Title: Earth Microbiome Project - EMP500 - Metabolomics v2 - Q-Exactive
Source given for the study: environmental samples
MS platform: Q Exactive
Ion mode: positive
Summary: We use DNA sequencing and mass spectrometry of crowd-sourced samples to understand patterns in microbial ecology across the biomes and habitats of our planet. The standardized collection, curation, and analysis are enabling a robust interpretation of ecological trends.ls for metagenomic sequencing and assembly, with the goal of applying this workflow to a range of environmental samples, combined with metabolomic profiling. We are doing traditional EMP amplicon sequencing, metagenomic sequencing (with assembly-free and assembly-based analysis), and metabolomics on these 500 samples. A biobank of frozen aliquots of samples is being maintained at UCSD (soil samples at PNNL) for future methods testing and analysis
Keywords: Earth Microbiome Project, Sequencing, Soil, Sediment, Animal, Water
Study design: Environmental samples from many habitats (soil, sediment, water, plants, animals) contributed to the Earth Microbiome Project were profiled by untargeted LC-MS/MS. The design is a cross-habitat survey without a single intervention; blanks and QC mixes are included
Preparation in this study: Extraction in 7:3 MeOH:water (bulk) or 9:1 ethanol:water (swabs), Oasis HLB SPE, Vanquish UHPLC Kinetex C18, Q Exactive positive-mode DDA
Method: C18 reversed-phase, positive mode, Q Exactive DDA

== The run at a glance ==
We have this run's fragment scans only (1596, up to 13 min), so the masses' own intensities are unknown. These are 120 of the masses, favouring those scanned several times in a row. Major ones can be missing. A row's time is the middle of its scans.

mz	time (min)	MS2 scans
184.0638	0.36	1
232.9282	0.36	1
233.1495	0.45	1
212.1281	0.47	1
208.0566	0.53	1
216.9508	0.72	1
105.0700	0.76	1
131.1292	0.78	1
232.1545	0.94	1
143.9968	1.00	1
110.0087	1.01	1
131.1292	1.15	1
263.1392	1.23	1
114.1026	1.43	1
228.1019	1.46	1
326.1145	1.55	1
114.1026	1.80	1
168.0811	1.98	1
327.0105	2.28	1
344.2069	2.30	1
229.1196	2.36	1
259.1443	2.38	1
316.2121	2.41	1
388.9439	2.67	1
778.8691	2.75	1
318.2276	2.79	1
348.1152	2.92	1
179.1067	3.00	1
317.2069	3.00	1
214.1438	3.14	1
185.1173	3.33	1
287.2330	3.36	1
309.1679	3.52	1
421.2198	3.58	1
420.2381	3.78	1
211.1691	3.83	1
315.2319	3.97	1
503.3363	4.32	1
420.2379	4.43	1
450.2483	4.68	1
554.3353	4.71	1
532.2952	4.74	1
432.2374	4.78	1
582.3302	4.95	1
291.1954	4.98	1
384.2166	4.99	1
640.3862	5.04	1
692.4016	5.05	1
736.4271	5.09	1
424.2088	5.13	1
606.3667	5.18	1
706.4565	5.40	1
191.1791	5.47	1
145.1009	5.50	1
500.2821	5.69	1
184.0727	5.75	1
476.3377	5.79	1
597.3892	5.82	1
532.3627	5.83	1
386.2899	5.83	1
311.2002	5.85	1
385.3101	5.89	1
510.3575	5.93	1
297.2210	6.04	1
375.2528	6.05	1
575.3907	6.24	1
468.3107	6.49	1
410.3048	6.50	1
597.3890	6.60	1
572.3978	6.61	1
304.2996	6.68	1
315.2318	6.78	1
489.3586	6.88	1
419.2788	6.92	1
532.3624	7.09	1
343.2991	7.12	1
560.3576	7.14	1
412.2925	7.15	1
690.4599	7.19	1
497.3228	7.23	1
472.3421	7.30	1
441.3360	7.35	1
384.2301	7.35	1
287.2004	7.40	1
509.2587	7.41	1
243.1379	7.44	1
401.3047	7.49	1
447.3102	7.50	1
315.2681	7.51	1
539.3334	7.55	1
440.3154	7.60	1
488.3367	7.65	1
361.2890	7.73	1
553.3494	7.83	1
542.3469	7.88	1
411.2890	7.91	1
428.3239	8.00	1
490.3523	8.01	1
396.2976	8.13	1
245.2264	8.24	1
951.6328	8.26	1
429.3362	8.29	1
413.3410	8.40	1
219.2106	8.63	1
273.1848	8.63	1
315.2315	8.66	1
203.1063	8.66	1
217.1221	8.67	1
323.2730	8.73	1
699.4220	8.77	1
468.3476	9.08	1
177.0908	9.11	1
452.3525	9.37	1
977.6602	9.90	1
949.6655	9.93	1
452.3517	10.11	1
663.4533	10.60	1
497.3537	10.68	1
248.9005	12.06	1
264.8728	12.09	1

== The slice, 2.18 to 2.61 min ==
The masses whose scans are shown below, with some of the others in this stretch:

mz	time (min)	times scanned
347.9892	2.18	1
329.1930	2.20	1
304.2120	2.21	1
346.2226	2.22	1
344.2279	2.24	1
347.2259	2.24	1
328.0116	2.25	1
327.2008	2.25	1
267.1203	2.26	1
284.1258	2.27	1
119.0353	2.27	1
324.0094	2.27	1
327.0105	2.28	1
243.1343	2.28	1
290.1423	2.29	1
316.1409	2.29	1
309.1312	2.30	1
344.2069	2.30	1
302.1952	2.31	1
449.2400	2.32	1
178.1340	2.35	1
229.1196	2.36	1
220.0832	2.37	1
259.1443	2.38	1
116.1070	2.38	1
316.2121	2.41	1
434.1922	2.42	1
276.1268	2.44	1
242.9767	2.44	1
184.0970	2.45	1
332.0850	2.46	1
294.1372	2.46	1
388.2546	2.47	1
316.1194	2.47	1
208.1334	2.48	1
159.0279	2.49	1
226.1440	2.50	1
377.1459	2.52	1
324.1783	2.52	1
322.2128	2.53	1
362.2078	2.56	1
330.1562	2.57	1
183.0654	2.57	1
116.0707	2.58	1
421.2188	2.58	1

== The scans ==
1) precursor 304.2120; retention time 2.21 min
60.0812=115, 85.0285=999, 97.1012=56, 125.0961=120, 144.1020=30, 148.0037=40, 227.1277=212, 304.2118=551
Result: acylcarnitine; CAR 8:0;O; C15H29NO5; [M+H]+.
Peak assignments: 60.0812 C3H10N+; 85.0285 C4H5O2+; 97.1012 C7H13+; 125.0961 C8H13O+; 227.1277 C12H19O4+; 304.2118 C15H30NO5+ precursor

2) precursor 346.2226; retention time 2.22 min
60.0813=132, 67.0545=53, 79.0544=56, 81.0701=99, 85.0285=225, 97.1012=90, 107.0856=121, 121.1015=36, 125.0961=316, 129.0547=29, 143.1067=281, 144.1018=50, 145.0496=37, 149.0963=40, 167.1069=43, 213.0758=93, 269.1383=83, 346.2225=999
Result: CAR 10:1;O2, C17H31NO6, [M+H]+; acylcarnitine by its class-specific fragments.
Peak assignments: 60.0813 C3H10N+; 67.0545 C5H7+; 79.0544 C6H7+; 81.0701 C6H9+; 85.0285 C4H5O2+; 97.1012 C7H13+; 107.0856 C8H11+; 125.0961 C8H13O+; 129.0547 C6H9O3+; 143.1067 C8H15O2+; 144.1018 C7H14NO2+; 145.0496 C6H9O4+; 149.0963 C10H13O+; 167.1069 C10H15O2+; 269.1383 C14H21O5+; 346.2225 C17H32NO6+ precursor

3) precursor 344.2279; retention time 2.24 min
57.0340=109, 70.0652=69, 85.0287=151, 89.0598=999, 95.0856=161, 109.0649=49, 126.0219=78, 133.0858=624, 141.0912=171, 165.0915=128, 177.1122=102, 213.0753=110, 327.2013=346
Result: C14H30O8, seen as [M+NH4]+; assigned to heptaethylene glycol, OCCOCCOCCOCCOCCOCCOCCO. Estimated probability 0.91. Likely class: Organooxygen compounds.
Peak assignments: 57.0340 C3H5O+; 85.0287 C4H5O2+; 89.0598 C4H9O2+ from *CCOCCO; 95.0856 C7H11+; 109.0649 C7H9O+; 141.0912 C8H13O2+; 165.0915 C10H13O2+; 177.1122 C8H17O4+ from *CCOCCOCCOCCO; 327.2013 C14H31O8+ (NH3 lost)
Chance of each structure for C14H30O8 [M+NH4]+: heptaethylene glycol, OCCOCCOCCOCCOCCOCCOCCO 91%; other 9%

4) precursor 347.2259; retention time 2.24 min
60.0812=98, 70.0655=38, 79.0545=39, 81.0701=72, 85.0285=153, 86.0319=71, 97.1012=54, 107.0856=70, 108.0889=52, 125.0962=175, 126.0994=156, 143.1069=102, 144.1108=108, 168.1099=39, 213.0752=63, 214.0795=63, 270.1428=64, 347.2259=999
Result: Best ion formula, uncertain: C17H32NO6+. The selected precursor is its M+1 isotope peak.

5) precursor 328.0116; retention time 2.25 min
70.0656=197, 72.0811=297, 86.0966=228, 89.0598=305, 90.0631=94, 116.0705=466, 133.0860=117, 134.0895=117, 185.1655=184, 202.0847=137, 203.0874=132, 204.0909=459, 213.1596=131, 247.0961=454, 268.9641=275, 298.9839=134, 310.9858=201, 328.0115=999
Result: Mass differences fit NH3 to 310.9858. By mass alone: 116.0705 C5H10NO2+, 89.0598 C4H9O2+, 86.0966 C5H12N+, 72.0811 C4H10N+, 70.0656 C4H8N+. Possible markers: 89.0598 (polyethylene glycol unit), 86.0966 (leucine or isoleucine immonium), 70.0656 (proline immonium).

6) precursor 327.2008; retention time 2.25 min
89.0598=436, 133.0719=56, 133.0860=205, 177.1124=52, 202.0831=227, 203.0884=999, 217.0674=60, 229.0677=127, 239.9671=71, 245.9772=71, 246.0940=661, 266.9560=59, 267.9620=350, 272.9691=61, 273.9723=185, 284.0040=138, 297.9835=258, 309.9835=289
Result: Appears at about the same time as scan 3, and together they fit one molecule, C14H30O8, as [M+NH4]+ there and [M+H]+ here. That would make the ion C14H31O8+.

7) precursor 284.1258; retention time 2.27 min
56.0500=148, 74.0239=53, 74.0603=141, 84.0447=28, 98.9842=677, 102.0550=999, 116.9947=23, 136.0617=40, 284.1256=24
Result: Ion C10H23NO6P+, likely [M+H]+ of C10H22NO6P; structure open. Estimated probability 0.76.
Peak assignments: 56.0500 C3H6N+; 74.0239 C2H4NO2+; 74.0603 C3H8NO+; 98.9842 H4O4P+; 102.0550 C4H8NO2+; 284.1256 C10H23NO6P+ precursor
Chance of each structure for C10H22NO6P [M+H]+: CCCCCCOP(=O)(O)OCCC(N)C(=O)O (in silico) 15%; other 85%

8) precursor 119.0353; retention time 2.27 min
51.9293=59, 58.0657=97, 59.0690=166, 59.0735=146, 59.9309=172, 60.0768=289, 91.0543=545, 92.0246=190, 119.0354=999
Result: Mass differences fit HCN to 92.0246. By mass alone: 92.0246 C4H2N3+.

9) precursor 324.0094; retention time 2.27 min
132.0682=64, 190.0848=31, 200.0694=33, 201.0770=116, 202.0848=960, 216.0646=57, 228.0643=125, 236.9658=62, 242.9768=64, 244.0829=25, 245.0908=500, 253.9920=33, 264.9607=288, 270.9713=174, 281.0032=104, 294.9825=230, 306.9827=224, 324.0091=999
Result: Ion C11H11BrN5O2+, likely [M+H]+ of C11H10BrN5O2; structure open. Estimated probability 0.99. Likely class: Pyrroloazepines.
Peak assignments: 201.0770 C10H9N4O+; 202.0848 C10H10N4O+•; 228.0643 C11H8N4O2+•; 236.9658 C9H6BrN2O+ (C2H5N3O lost); 242.9768 C8H8BrN2O2+ (C3H3N3 lost); 245.0908 C11H11N5O2+•; 264.9607 C10H6BrN2O2+ (CH5N3 lost); 281.0032 C10H10BrN4O+ (HNCO lost); 294.9825 C10H8BrN4O2+ (CH3N lost); 306.9827 C11H8BrN4O2+ (NH3 lost); 324.0091 C11H11BrN5O2+ precursor

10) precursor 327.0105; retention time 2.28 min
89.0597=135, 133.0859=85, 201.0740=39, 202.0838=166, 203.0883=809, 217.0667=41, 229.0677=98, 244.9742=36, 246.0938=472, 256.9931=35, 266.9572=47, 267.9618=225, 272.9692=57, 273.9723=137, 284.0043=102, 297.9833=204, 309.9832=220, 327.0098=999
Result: Mass differences fit NH3 to 309.9832, HNCO to 284.0043. By mass alone: 89.0597 C4H9O2+. Possible markers: 89.0597 (polyethylene glycol unit).

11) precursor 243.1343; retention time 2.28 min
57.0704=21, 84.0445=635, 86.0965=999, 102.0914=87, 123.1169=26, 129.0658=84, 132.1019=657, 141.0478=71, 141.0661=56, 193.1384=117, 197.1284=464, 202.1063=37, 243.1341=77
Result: Composition C11H19N2O4+; not identified further. Estimated probability 1.00. Likely class: Carboxylic acids and derivatives.
Peak assignments: 84.0445 C4H6NO+; 86.0965 C5H12N+; 102.0914 C5H12NO+; 129.0658 C5H9N2O2+; 132.1019 C6H14NO2+; 141.0661 C6H9N2O2+; 197.1284 C10H17N2O2+ (CH2O2 lost); 243.1341 C11H19N2O4+ precursor
Chance of each structure for C11H18N2O4 [M+H]+: Pyroglutamylleucine, CC(C)CC(NC(=O)C1CCC(=O)N1)C(=O)O 22%; CC(C)CC1NC(=O)C(CCC(=O)O)NC1=O 6%; PyroglutamylIsoleucine, CCC(C)C(NC(=O)C1CCC(=O)N1)C(=O)O 3%; other 69%

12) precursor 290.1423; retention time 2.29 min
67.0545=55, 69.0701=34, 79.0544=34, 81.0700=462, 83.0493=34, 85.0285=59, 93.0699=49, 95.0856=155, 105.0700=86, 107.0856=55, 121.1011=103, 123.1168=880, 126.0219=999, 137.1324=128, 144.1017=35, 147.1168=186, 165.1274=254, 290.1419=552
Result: Ion C13H24NO4S+, likely [M+H]+ of C13H23NO4S; structure open. Estimated probability 0.86.
Peak assignments: 67.0545 C5H7+; 81.0700 C6H9+; 85.0285 C4H5O2+; 93.0699 C7H9+; 95.0856 C7H11+; 105.0700 C8H9+; 107.0856 C8H11+; 126.0219 C2H8NO3S+; 137.1324 C10H17+; 147.1168 C11H15+; 165.1274 C11H17O+; 290.1419 C13H24NO4S+ precursor
Chance of each structure for C13H23NO4S [M+H]+: CC(C)=CCCC(C)=CCC(=O)NCCS(=O)(=O)O (in silico) 17%; other 83%

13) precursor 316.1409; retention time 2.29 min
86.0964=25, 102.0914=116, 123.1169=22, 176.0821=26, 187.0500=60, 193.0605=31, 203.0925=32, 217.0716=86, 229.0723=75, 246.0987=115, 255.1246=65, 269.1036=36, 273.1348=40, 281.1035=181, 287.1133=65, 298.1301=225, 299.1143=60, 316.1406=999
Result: Best ion formula, uncertain: C15H18N5O3+. Estimated probability 0.76.
Peak assignments: 86.0964 C5H12N+; 102.0914 C5H12NO+; 176.0821 C9H10N3O+; 187.0500 C10H7N2O2+; 193.0605 C9H9N2O3+; 203.0925 C10H11N4O+; 217.0716 C10H9N4O2+ (C5H9NO lost); 229.0723 C11H9N4O2+ (C4H9NO lost); 246.0987 C11H12N5O2+ (C4H6O lost); 255.1246 C14H15N4O+ (CH3NO2 lost); 269.1036 C14H13N4O2+ (CH5NO lost); 273.1348 C14H17N4O2+ (HNCO lost); 281.1035 C15H13N4O2+ (H2O + NH3 lost); 287.1133 C14H15N4O3+ (CH3N lost); 298.1301 C15H16N5O2+ (H2O lost); 299.1143 C15H15N4O3+ (NH3 lost); 316.1406 C15H18N5O3+ precursor

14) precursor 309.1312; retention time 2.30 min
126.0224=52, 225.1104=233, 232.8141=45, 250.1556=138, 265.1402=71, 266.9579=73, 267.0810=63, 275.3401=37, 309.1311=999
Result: Best ion formula, uncertain: C14H22NaO6+. A better scan would help confirm this.

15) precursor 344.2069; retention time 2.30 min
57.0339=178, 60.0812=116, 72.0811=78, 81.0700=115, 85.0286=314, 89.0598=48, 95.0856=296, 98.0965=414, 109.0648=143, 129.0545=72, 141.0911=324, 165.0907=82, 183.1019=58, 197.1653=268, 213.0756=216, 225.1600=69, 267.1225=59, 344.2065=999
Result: Fragments are those of a acylcarnitine. Mass fits CAR 10:2;O2, C17H29NO6, as [M+H]+.
Peak assignments: 57.0339 C3H5O+; 60.0812 C3H10N+; 72.0811 C4H10N+; 81.0700 C6H9+; 85.0286 C4H5O2+; 89.0598 C4H9O2+; 95.0856 C7H11+; 98.0965 C6H12N+; 109.0648 C7H9O+; 129.0545 C6H9O3+; 141.0911 C8H13O2+; 165.0907 C10H13O2+; 183.1019 C10H15O3+; 213.0756 C10H13O5+; 267.1225 C14H19O5+; 344.2065 C17H30NO6+ precursor

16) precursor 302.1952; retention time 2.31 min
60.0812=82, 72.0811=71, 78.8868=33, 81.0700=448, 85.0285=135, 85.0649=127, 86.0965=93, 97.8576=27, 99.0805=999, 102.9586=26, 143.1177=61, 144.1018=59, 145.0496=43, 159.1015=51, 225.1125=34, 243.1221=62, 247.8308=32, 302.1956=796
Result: Composition C15H28NO5+; not identified further. Estimated probability 0.99.
Peak assignments: 60.0812 C3H10N+; 72.0811 C4H10N+; 81.0700 C6H9+; 85.0285 C4H5O2+; 85.0649 C5H9O+; 86.0965 C5H12N+; 99.0805 C6H11O+; 144.1018 C7H14NO2+; 145.0496 C6H9O4+; 159.1015 C8H15O3+; 243.1221 C12H19O5+ (C3H9N lost); 302.1956 C15H28NO5+ precursor

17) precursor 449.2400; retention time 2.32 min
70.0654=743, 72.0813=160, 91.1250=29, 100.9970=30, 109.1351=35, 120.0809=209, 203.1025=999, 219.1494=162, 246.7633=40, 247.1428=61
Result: Ion C22H33N4O6+, likely [M+H]+ of C22H32N4O6; structure open. Estimated probability 0.99. Likely class: Polypeptides.
Peak assignments: 70.0654 C4H8N+; 72.0813 C4H10N+; 120.0809 C8H10N+; 203.1025 C8H15N2O4+; 219.1494 C13H19N2O+
Chance of each structure for C22H32N4O6 [M+H]+: CC(C)C(N)C(=O)NC(Cc1ccccc1)C(=O)N1CCCC1C(=O)NC(CO)C(=O)O (in silico) 21%; other 79%

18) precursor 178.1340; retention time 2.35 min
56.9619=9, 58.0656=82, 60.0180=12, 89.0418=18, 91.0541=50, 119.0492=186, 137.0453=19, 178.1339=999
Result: Best ion formula, uncertain: C10H16N3+. A better scan would help confirm this.

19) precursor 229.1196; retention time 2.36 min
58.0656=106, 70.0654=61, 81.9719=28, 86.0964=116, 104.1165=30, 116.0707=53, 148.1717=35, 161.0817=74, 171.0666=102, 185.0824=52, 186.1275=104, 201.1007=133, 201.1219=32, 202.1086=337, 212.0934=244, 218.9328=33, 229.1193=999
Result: Best ion formula, uncertain: C11H13N6+. Estimated probability 0.78.
Peak assignments: 58.0656 C3H8N+; 70.0654 C4H8N+; 161.0817 C8H9N4+ (C3H4N2 lost); 171.0666 C9H7N4+ (C2H6N2 lost); 185.0824 C10H9N4+ (CH4N2 lost); 201.1007 C10H11N5+•; 202.1086 C10H12N5+ (HCN lost); 212.0934 C11H10N5+ (NH3 lost); 229.1193 C11H13N6+ precursor

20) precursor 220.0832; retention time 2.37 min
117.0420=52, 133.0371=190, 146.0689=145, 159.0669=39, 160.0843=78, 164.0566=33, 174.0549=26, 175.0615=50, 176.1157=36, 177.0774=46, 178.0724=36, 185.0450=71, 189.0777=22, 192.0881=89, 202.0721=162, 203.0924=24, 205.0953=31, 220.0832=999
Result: Composition C9H10N5O2+; not identified further.

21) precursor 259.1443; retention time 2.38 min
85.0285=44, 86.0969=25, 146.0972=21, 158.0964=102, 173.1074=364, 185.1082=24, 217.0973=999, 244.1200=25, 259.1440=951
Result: Best ion formula, uncertain: C15H19N2O2+. Estimated probability 0.88. Likely class: Indoles and derivatives.
Peak assignments: 85.0285 C4H5O2+; 158.0964 C11H12N+; 173.1074 C11H13N2+ (C4H6O2 lost); 217.0973 C12H13N2O2+ (C3H6 lost); 259.1440 C15H19N2O2+ precursor
Chance of each structure for C15H18N2O2 [M+H]+: N-[2-(2-methyl-1H-indol-3-yl)ethyl]-3-oxobutanamide, CC(=O)CC(=O)NCCc1c(C)[nH]c2ccccc12 16%; N-[2-(5-methoxy-1H-indol-3-yl)ethyl]but-2-enamide, CC=CC(=O)NCCc1c[nH]c2ccc(OC)cc12 3%; other 81%

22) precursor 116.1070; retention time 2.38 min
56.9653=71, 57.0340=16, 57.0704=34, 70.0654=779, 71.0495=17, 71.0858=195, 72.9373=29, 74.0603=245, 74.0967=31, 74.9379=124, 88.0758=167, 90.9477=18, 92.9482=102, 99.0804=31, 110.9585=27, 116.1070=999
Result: Composition C6H14NO+; not identified further. Estimated probability 1.00. Likely class: Fatty Acyls.
Peak assignments: 57.0704 C4H9+ (C2H5NO lost); 70.0654 C4H8N+ (C2H6O lost); 71.0858 C5H11+ (CH3NO lost); 74.0603 C3H8NO+ (C3H6 lost); 88.0758 C4H10NO+ (C2H4 lost); 116.1070 C6H14NO+ precursor

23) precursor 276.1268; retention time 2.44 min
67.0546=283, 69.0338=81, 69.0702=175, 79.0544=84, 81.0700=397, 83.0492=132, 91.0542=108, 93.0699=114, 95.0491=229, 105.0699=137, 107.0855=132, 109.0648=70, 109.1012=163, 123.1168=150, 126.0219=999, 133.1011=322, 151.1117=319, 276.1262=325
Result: Composition C12H22NO4S+; not identified further. Estimated probability 0.99. Likely class: Fatty Acyls.
Peak assignments: 67.0546 C5H7+; 69.0338 C4H5O+; 69.0702 C5H9+; 79.0544 C6H7+; 81.0700 C6H9+; 83.0492 C5H7O+; 91.0542 C7H7+; 93.0699 C7H9+; 95.0491 C6H7O+; 105.0699 C8H9+; 107.0855 C8H11+; 109.0648 C7H9O+; 109.1012 C8H13+; 126.0219 C2H8NO3S+; 151.1117 C10H15O+; 276.1262 C12H22NO4S+ precursor

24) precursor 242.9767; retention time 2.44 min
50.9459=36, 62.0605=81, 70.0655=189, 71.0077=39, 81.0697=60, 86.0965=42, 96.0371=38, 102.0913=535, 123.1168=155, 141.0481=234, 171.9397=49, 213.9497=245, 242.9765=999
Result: Not annotated.

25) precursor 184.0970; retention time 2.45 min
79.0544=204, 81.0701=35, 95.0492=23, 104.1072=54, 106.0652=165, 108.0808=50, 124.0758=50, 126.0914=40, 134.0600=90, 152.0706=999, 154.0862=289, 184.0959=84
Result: Ion C9H14NO3+, likely [M+H]+ of C9H13NO3; structure open. Estimated probability 0.99.
Peak assignments: 79.0544 C6H7+; 106.0652 C7H8N+ (C2H6O3 lost); 108.0808 C7H10N+ (C2H4O3 lost); 124.0758 C7H10NO+ (C2H4O2 lost); 134.0600 C8H8NO+; 152.0706 C8H10NO2+ (CH4O lost); 154.0862 C8H12NO2+ (CH2O lost); 184.0959 C9H14NO3+ precursor
Chance of each structure for C9H13NO3 [M+H]+: Ginkgotoxin, COCc1c(CO)cnc(C)c1O 19%; other 81%

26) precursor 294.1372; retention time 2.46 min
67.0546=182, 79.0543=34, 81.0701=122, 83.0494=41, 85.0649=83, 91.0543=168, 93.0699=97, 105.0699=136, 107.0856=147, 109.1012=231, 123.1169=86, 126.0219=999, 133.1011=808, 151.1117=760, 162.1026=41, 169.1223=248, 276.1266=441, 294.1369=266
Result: Tentatively the lipid FA 10:1;O amide of taurine (C12H23NO5S, [M+H]+). Estimated probability 0.54.
Peak assignments: 67.0546 C5H7+; 81.0701 C6H9+; 83.0494 C5H7O+; 85.0649 C5H9O+; 91.0543 C7H7+; 93.0699 C7H9+; 105.0699 C8H9+; 107.0856 C8H11+; 109.1012 C8H13+; 126.0219 C2H8NO3S+; 151.1117 C10H15O+; 169.1223 C10H17O2+; 276.1266 C12H22NO4S+ (H2O lost); 294.1369 C12H24NO5S+ precursor

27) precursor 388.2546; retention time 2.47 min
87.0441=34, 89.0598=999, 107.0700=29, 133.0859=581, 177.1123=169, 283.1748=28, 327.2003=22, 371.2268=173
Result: C16H34O9, seen as [M+NH4]+; assigned to Octaethylene glycol, OCCOCCOCCOCCOCCOCCOCCOCCO. Estimated probability 0.91. Likely class: Organooxygen compounds.
Peak assignments: 89.0598 C4H9O2+ from *CCOCCO; 177.1123 C8H17O4+ from *CCOCCOCCOCCO; 371.2268 C16H35O9+ (NH3 lost)
Chance of each structure for C16H34O9 [M+NH4]+: Octaethylene glycol, OCCOCCOCCOCCOCCOCCOCCOCCO 91%; other 9%

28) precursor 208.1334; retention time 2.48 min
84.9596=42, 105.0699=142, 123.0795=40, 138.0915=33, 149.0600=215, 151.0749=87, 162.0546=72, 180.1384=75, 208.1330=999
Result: Composition C12H18NO2+; not identified further. Estimated probability 0.97.
Peak assignments: 105.0699 C8H9+; 123.0795 C8H11O+ (C4H7NO lost); 138.0915 C8H12NO+ (C4H6O lost); 149.0600 C9H9O2+ (C3H9N lost); 151.0749 C9H11O2+ (C3H7N lost); 180.1384 C11H18NO+ (CO lost); 208.1330 C12H18NO2+ precursor

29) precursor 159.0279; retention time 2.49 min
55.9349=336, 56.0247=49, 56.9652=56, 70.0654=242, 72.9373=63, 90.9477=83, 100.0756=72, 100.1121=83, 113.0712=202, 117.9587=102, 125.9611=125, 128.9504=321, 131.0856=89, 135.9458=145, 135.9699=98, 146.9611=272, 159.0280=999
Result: Best ion formula, uncertain: C5H4N4NaO+. Another ion of the same compound would help confirm this. Some main peaks are unassigned, so the spectrum may be mixed.

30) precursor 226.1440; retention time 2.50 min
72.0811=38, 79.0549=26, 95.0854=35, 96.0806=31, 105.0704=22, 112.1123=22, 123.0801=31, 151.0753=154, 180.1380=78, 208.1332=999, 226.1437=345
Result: Ion C12H20NO3+, likely [M+H]+ of C12H19NO3; structure open. Estimated probability 0.93.
Peak assignments: 151.0753 C9H11O2+ (C3H9NO lost); 180.1380 C11H18NO+ (CH2O2 lost); 208.1332 C12H18NO2+ (H2O lost); 226.1437 C12H20NO3+ precursor

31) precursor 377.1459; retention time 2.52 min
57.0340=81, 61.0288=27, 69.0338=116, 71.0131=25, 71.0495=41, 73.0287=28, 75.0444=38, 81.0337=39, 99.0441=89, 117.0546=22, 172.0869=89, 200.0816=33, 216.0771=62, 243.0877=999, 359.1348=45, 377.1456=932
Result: Neutral formula C17H20N4O6 ([M+H]+); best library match Riboflavin, SMILES C(O)(CO)C(O)C(O)Cn1c2nc(=O)nc(O)c-2nc2cc(C)c(C)cc21. Compound class: Organoheterocyclic compounds / Pteridines and derivatives.
Peak assignments: 57.0340 C3H5O+; 61.0288 C2H5O2+; 69.0338 C4H5O+; 71.0131 C3H3O2+; 71.0495 C4H7O+; 73.0287 C3H5O2+; 75.0444 C3H7O2+; 81.0337 C5H5O+; 99.0441 C5H7O2+; 117.0546 C5H9O3+; 172.0869 C10H10N3+; 200.0816 C11H10N3O+; 216.0771 C11H10N3O2+; 243.0877 C12H11N4O2+ from *n1c2nc(=O)nc(O)c-2nc2cc(C)c(C)cc21; 359.1348 C17H19N4O5+ (H2O lost); 377.1456 C17H21N4O6+ precursor

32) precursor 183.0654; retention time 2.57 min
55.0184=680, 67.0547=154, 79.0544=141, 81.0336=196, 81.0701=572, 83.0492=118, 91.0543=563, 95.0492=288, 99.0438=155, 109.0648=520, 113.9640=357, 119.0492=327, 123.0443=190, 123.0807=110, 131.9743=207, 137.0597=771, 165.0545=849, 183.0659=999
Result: Composition C9H11O4+; not identified further. Estimated probability 1.00.
Peak assignments: 55.0184 C3H3O+; 67.0547 C5H7+; 79.0544 C6H7+; 81.0336 C5H5O+; 81.0701 C6H9+; 83.0492 C5H7O+; 91.0543 C7H7+ (C2H4O4 lost); 95.0492 C6H7O+ (C3H4O3 lost); 99.0438 C5H7O2+ (C4H4O2 lost); 109.0648 C7H9O+ (C2H2O3 lost); 119.0492 C8H7O+ (CH2O2 + H2O lost); 123.0443 C7H7O2+ (C2H4O2 lost); 137.0597 C8H9O2+ (CH2O2 lost); 165.0545 C9H9O3+ (H2O lost); 183.0659 C9H11O4+ precursor

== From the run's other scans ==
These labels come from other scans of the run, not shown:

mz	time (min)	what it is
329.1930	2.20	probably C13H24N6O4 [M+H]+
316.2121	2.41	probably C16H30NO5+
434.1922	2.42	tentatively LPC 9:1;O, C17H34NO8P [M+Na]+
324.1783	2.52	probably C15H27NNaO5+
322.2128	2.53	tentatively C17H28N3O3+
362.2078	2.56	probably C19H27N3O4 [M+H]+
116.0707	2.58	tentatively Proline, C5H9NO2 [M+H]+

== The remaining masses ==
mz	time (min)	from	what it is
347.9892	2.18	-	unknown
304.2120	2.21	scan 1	CAR 8:0;O, C15H29NO5 [M+H]+
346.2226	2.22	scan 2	CAR 10:1;O2, C17H31NO6 [M+H]+
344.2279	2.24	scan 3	heptaethylene glycol, C14H30O8 [M+NH4]+, usually a lab contaminant
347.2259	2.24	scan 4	perhaps an isotope peak of C17H32NO6+
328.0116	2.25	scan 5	unknown
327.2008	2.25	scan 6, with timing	probably [M+H]+ of the molecule that gives 344.2279 (heptaethylene glycol), usually a lab contaminant
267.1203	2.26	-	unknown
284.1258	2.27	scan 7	probably C10H22NO6P [M+H]+
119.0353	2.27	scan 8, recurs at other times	unknown (perhaps background, or a peak's tail)
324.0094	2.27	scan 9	probably C11H10BrN5O2 [M+H]+
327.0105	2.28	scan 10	unknown
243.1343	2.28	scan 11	C11H19N2O4+
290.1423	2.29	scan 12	probably C13H23NO4S [M+H]+
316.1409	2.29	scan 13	tentatively C15H18N5O3+
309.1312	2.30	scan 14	tentatively C14H22NaO6+
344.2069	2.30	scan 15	CAR 10:2;O2, C17H29NO6 [M+H]+
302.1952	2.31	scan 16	C15H28NO5+
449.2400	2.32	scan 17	probably C22H32N4O6 [M+H]+
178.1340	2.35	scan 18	tentatively C10H16N3+
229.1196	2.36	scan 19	tentatively C11H13N6+
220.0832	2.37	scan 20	probably C9H10N5O2+
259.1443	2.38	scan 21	tentatively C15H19N2O2+
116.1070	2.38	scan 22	C6H14NO+
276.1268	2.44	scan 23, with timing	probably [M+H-H2O]+ of the molecule that gives 294.1372 (tentatively FA 10:1;O amide of taurine)
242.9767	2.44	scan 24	unknown
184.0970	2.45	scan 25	probably C9H13NO3 [M+H]+
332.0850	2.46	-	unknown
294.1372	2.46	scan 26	tentatively FA 10:1;O amide of taurine, C12H23NO5S [M+H]+
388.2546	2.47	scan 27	Octaethylene glycol, C16H34O9 [M+NH4]+, usually a lab contaminant
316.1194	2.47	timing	probably [M+Na]+ of the molecule that gives 294.1372 (tentatively FA 10:1;O amide of taurine)
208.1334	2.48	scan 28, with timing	probably [M+H-H2O]+ of the molecule that gives 226.1440 (C12H19NO3)
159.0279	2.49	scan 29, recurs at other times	tentatively C5H4N4NaO+ (the spectrum may be mixed) (perhaps background, or a peak's tail)
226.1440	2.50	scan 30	probably C12H19NO3 [M+H]+
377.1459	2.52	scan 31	putatively Riboflavin, C17H20N4O6 [M+H]+
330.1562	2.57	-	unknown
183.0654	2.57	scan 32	C9H11O4+
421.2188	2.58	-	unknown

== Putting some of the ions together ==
- At 2.24 min, 2 masses probably come from one molecule, heptaethylene glycol (C14H30O8), usually a lab contaminant: 344.2279 [M+NH4]+ and 327.2008 [M+H]+.
- At 2.46 min, 3 masses probably come from one molecule, tentatively FA 10:1;O amide of taurine (C12H23NO5S): 294.1372 [M+H]+, 316.1194 [M+Na]+ and 276.1268 [M+H-H2O]+.
- At 2.50 min, 2 masses probably come from one molecule, C12H19NO3: 226.1440 [M+H]+ and 208.1334 [M+H-H2O]+.